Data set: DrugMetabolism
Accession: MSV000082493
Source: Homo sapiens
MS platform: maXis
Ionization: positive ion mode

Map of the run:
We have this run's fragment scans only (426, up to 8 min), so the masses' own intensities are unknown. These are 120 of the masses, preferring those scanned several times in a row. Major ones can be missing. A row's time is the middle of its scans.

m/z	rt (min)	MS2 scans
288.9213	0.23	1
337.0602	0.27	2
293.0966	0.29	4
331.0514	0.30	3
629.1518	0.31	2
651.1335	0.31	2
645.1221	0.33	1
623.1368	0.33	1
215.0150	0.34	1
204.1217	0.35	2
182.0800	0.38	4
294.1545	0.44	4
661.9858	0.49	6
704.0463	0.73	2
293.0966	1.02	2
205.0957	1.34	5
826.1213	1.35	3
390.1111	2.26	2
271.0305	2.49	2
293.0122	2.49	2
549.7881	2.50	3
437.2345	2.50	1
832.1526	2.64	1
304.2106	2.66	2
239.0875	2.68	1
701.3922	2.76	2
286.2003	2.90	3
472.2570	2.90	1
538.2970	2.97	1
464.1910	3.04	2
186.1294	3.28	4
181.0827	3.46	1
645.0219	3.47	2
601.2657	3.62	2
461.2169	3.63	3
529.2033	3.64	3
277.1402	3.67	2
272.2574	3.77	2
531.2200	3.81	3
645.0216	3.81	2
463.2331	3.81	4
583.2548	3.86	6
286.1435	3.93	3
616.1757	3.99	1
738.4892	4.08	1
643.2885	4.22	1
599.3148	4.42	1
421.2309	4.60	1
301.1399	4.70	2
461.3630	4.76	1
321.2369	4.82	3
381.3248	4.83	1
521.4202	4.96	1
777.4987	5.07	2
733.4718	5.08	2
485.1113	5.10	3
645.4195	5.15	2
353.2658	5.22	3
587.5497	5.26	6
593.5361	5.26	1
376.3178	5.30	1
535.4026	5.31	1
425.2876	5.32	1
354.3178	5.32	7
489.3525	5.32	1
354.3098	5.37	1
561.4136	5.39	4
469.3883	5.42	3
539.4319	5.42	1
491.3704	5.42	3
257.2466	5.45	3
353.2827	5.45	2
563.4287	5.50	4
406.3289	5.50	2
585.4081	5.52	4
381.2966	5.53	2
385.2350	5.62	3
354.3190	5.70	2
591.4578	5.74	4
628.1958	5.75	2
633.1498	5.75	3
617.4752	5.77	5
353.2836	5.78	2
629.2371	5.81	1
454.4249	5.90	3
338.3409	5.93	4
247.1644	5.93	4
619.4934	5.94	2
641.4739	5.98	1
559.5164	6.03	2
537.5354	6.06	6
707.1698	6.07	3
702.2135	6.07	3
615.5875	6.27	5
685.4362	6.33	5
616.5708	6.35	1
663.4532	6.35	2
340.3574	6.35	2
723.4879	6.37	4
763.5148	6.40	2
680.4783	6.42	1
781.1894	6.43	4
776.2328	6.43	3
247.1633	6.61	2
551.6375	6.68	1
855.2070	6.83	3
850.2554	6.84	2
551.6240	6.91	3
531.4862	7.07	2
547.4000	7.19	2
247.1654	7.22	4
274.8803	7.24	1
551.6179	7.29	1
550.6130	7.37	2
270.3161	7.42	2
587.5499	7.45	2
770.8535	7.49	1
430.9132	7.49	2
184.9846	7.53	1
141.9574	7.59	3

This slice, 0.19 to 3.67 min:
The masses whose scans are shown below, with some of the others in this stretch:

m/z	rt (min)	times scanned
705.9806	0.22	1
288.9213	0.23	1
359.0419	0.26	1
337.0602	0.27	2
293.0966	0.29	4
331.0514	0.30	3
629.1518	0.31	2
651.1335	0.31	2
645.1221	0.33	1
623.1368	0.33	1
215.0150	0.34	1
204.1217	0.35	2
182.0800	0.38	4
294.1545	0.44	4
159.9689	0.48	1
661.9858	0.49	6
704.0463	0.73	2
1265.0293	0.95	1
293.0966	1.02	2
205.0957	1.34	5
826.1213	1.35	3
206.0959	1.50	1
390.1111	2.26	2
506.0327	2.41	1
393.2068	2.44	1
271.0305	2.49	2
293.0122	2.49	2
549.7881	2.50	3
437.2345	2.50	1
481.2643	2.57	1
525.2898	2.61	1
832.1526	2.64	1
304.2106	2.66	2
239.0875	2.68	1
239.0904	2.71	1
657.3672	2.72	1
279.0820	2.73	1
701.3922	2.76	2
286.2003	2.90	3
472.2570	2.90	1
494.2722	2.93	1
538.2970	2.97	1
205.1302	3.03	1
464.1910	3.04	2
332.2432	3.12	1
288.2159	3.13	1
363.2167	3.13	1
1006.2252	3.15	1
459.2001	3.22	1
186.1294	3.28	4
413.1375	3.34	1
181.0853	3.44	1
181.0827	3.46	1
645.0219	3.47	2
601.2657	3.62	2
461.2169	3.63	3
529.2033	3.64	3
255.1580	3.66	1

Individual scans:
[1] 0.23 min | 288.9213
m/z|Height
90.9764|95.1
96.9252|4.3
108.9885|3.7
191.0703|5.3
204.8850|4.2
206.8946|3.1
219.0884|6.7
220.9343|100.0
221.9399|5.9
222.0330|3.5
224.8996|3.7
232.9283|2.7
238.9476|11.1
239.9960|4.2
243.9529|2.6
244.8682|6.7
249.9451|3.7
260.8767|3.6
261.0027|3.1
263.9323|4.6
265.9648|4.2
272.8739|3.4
Likely inorganic or metal-containing ion. Estimated probability 0.80.

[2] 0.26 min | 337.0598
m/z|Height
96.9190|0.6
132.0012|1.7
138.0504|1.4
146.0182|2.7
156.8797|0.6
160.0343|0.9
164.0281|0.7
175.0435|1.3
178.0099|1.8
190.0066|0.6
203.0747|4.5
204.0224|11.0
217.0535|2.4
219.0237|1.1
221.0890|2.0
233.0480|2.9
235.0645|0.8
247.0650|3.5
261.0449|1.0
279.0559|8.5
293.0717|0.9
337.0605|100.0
Ranked ion formulas (unconfirmed): C13H13N4O5S+ 0.23.

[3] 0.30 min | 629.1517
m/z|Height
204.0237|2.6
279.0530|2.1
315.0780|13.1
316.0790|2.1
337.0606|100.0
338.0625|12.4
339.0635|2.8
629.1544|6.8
Ranked ion formulas (unconfirmed): C30H29O15+ 0.25.

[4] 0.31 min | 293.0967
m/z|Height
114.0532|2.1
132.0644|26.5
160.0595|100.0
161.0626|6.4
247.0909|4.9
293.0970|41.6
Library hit: EDTA; C10H16N2O8; [M+H]+; O=C(O)CN(CCN(CC(=O)O)CC(=O)O)CC(=O)O. Stereochemistry is not determined.
Peak formulas, by exact mass: m/z 114.0532 C5H8NO2+; m/z 132.0644 C5H10NO3+; m/z 160.0595 C6H10NO4+ (piece *CCN(CC(=O)O)CC(=O)O); m/z 247.0909 C9H15N2O6+; m/z 293.0970 C10H17N2O8+ precursor

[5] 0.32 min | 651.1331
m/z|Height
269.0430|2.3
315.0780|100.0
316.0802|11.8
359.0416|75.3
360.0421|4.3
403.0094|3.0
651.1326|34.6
Ranked ion formulas (unconfirmed): C32H27O15+ 0.43.

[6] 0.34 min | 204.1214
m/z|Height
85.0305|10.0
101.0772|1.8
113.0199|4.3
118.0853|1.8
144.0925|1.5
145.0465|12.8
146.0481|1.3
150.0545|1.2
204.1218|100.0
Ion formula probably C9H18NO4+.

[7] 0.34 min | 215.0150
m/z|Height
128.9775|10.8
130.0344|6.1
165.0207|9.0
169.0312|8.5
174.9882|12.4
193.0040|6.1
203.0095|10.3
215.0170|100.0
Ion formula C6H8NaO7+; adduct and structure open. Another ion of the same compound would help confirm this.

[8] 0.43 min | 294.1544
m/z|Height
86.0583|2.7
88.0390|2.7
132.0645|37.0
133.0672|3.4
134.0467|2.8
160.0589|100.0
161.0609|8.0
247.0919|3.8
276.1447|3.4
C12H24NO7+; most likely C12H23NO7 as [M+H]+. No structure assigned. Estimated probability 0.77.
Peak formulas, by exact mass: m/z 132.0645 C5H10NO3+; m/z 160.0589 C6H10NO4+

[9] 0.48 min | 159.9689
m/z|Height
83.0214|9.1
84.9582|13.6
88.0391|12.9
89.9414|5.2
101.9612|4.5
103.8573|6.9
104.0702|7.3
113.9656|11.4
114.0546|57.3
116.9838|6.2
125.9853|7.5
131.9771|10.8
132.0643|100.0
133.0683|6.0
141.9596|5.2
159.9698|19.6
No annotation.

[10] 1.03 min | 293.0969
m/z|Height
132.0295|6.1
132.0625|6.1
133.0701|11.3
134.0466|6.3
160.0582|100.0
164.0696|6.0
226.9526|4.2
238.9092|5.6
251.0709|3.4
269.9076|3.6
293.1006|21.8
Tentatively EDTA, O=C(O)CN(CCN(CC(=O)O)CC(=O)O)CC(=O)O (C10H16N2O8, [M+H]+). Estimated probability 0.62.
Chance of each structure for C10H16N2O8 [M+H]+: 0.62 EDTA, O=C(O)CN(CCN(CC(=O)O)CC(=O)O)CC(=O)O; 0.09 O=COCN(CCN(CC(=O)O)CC(=O)O)COC=O; 0.05 EDDS, O=C(O)CC(NCCNC(CC(=O)O)C(=O)O)C(=O)O; 0.24 not listed
Peak formulas, by exact mass: m/z 132.0295 C4H6NO4+; m/z 160.0582 C6H10NO4+; m/z 164.0696 C9H10NO2+

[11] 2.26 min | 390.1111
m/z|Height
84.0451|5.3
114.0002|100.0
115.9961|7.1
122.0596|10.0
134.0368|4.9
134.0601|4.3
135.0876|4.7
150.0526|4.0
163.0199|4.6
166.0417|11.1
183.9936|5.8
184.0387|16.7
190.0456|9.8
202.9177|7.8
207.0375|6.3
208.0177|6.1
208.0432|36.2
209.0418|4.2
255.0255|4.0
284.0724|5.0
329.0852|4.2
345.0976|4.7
[M+H]+ of C18H19N3O5S; probably cefprozil, CC=CC1=C(C(=O)O)N2C(=O)C(NC(=O)C(N)c3ccc(O)cc3)C2SC1 or a near isomer. Estimated probability 0.86.
Peak formulas, by exact mass: m/z 84.0451 C4H6NO+; m/z 114.0002 C4H4NOS+; m/z 115.9961 C3H2NO4+; m/z 122.0596 C7H8NO+; m/z 134.0368 C3H8N3OS+; m/z 134.0601 C8H8NO+; m/z 163.0199 C9H7OS+; m/z 166.0417 C7H8N3S+; m/z 190.0456 C5H8N3O5+; m/z 207.0375 C9H7N2O4+; m/z 208.0177 C8H6N3O2S+; m/z 208.0432 C10H10NO2S+; m/z 284.0724 C16H14NO2S+

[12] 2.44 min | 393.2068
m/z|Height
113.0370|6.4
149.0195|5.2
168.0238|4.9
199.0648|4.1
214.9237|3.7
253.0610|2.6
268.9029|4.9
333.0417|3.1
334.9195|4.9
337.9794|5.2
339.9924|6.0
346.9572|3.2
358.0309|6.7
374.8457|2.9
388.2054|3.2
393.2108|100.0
Ion formula probably C16H34NaO9+. Another ion of the same compound would help confirm this.

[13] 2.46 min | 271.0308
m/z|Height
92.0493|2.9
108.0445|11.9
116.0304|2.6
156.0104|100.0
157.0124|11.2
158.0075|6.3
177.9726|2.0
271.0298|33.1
C9H10N4O2S2, seen as [M+H]+. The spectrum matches sulfamethizole, Cc1nnc(NS(=O)(=O)c2ccc(N)cc2)s1 (MSI level 2).
Peak formulas, by exact mass: m/z 92.0493 C6H6N+ (piece *c1ccc(N)cc1); m/z 108.0445 C6H6NO+; m/z 156.0104 C6H6NO2S+ (piece *S(=O)(=O)c1ccc(N)cc1); m/z 158.0075 C6H8NS2+; m/z 271.0298 C9H11N4O2S2+ precursor

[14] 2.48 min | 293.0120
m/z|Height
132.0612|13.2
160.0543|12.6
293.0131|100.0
Comes out with scan 13, and the two masses fit one molecule, C9H10N4O2S2, as [M+H]+ there and [M+Na]+ here. That would make the ion C9H10N4NaO2S2+.

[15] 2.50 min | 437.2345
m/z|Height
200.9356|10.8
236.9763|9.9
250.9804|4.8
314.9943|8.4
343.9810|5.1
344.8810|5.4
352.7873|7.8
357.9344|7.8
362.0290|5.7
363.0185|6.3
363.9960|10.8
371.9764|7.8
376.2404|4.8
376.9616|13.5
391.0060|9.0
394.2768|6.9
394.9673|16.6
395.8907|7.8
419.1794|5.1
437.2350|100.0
Ion formula C18H38NaO10+; adduct and structure open. Another ion of the same compound would help confirm this.

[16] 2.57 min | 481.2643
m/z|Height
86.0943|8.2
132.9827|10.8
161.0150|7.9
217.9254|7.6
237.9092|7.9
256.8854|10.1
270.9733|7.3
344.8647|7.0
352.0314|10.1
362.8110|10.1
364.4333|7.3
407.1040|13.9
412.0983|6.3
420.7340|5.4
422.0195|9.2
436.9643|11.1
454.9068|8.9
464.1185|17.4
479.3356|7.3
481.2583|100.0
Ion formula probably C20H42NaO11+. Another ion of the same compound would help confirm this.

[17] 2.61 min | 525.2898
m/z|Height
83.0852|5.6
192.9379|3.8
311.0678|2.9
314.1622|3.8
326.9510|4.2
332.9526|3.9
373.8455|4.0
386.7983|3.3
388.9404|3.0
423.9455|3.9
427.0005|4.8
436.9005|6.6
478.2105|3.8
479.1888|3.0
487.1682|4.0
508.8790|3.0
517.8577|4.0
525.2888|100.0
Ion formula C22H46NaO12+; adduct and structure open. Another ion of the same compound would help confirm this.

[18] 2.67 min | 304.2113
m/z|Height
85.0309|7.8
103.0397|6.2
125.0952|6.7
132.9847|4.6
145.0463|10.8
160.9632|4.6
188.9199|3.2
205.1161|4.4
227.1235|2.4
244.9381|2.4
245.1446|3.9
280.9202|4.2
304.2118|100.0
Ion formula probably C15H30NO5+. A better scan would help confirm this.

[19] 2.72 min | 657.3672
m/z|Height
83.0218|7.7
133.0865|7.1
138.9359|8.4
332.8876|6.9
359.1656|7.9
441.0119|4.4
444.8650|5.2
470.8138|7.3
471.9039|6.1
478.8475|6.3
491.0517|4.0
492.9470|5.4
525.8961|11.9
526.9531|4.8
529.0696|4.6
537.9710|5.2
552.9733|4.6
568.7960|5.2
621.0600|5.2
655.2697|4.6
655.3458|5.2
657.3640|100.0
Ion formula probably C28H58NaO15+. Another ion of the same compound would help confirm this.

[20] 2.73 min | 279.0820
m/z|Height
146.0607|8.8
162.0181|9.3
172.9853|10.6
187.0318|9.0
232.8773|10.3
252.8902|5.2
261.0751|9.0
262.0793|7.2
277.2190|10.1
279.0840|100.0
Ion formula probably C12H16NaO6+. A better scan would help confirm this.

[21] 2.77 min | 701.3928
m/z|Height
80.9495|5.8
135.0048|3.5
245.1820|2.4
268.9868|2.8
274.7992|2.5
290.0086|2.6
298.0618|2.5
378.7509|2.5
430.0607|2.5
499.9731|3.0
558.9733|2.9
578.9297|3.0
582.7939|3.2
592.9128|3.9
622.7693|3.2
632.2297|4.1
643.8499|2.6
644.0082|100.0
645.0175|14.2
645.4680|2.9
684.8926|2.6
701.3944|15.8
Ion formula probably C30H62NaO16+. Another ion of the same compound would help confirm this. Some main peaks are unassigned, so the spectrum may be mixed.

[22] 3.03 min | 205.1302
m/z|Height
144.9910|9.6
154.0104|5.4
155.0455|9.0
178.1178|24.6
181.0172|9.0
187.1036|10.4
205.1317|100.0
Ion formula C10H18N2NaO+; adduct and structure open. A better scan would help confirm this.

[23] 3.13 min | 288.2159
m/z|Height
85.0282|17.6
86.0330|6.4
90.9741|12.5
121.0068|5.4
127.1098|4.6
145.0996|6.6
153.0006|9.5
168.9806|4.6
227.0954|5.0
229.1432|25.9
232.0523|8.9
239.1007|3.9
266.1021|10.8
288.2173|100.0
Ion formula C15H30NO4+; adduct and structure open.

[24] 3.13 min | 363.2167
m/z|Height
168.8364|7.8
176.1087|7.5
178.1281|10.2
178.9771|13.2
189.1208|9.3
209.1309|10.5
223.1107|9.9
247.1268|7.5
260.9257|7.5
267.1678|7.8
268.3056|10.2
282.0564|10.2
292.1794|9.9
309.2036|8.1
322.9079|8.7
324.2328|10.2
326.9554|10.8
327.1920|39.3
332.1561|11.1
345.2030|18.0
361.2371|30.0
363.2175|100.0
Ion formula probably C21H31O5+.

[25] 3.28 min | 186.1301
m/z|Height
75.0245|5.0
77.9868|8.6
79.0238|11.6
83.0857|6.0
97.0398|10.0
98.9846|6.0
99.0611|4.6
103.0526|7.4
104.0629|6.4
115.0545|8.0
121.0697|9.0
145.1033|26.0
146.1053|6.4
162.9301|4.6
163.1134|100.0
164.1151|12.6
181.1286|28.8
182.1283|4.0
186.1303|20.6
Low-mass fragments fit 83.0857 C6H11+.

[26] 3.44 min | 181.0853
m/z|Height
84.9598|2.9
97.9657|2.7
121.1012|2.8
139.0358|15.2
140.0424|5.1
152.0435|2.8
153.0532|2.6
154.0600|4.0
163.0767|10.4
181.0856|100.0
Ion formula C10H13O3+; adduct and structure open. A better scan would help confirm this.

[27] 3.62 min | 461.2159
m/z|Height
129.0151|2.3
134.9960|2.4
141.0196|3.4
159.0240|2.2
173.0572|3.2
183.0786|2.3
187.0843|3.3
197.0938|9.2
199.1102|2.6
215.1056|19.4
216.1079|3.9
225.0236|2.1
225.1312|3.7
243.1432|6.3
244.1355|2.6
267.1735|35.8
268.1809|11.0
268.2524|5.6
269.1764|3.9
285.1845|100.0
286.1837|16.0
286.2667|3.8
C25H33O8+; most likely C25H32O8 as [M+H]+. No structure assigned. Estimated probability 0.83.
Peak formulas, by exact mass: m/z 197.0938 C14H13O+; m/z 215.1056 C14H15O2+; m/z 267.1735 C19H23O+; m/z 285.1845 C19H25O2+

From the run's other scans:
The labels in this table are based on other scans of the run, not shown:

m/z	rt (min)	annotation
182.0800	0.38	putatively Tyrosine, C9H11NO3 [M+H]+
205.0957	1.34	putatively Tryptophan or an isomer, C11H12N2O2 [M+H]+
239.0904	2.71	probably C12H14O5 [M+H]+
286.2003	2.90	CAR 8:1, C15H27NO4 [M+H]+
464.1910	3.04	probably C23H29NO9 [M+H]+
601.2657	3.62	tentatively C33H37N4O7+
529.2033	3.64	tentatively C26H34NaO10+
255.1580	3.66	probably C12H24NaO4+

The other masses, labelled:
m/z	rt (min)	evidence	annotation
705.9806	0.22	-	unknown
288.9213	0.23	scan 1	probably an inorganic or metal-containing ion
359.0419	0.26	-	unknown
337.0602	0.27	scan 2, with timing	probably [M+2Na-H]+ of the molecule that gives 293.0966 (putatively EDTA), usually a lab contaminant
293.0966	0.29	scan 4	putatively EDTA, C10H16N2O8 [M+H]+, usually a lab contaminant
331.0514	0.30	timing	probably [M+K]+ of the molecule that gives 293.0966 (putatively EDTA), usually a lab contaminant
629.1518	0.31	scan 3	unknown
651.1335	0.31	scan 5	unknown
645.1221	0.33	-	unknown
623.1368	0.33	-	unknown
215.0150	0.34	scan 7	probably C6H8NaO7+
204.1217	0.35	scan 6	tentatively C9H18NO4+
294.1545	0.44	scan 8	probably C12H23NO7 [M+H]+
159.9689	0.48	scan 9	unknown
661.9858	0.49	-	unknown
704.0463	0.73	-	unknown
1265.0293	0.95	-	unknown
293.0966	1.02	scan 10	tentatively EDTA, C10H16N2O8 [M+H]+, usually a lab contaminant
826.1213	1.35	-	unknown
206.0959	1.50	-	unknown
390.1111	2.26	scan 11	likely cefprozil or an isomer, C18H19N3O5S [M+H]+
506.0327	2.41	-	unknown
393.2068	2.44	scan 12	tentatively C16H34NaO9+
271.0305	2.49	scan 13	putatively sulfamethizole, C9H10N4O2S2 [M+H]+, often an added standard
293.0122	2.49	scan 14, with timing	probably [M+Na]+ of the molecule that gives 271.0305 (putatively sulfamethizole), often an added standard
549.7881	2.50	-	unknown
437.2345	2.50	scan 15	probably C18H38NaO10+
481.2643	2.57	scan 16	tentatively C20H42NaO11+
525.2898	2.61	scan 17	probably C22H46NaO12+
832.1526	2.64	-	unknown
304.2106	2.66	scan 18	tentatively C15H30NO5+
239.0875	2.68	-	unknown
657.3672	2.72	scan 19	tentatively C28H58NaO15+
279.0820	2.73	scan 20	tentatively C12H16NaO6+
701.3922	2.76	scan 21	tentatively C30H62NaO16+ (the spectrum may be mixed)
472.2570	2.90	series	likely an ethoxylated polymer, in a series with steps of C2H4O
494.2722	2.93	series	likely an ethoxylated polymer, in a series with steps of C2H4O
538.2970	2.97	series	likely an ethoxylated polymer, in a series with steps of C2H4O
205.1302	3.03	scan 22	probably C10H18N2NaO+
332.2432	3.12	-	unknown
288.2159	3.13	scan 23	probably C15H30NO4+
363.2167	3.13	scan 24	tentatively C21H31O5+
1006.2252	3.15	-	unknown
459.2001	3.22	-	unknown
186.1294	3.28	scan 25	unknown
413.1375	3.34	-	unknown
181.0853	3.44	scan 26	probably C10H13O3+
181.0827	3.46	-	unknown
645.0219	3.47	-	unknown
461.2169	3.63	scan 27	probably C25H32O8 [M+H]+

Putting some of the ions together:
- At 0.29 min, 3 masses probably come from one molecule, putatively EDTA (C10H16N2O8), usually a lab contaminant: 293.0966 [M+H]+, 331.0514 [M+K]+ and 337.0602 [M+2Na-H]+.
- At 2.49 min, 2 masses probably come from one molecule, putatively sulfamethizole (C9H10N4O2S2), often an added standard: 271.0305 [M+H]+ and 293.0122 [M+Na]+.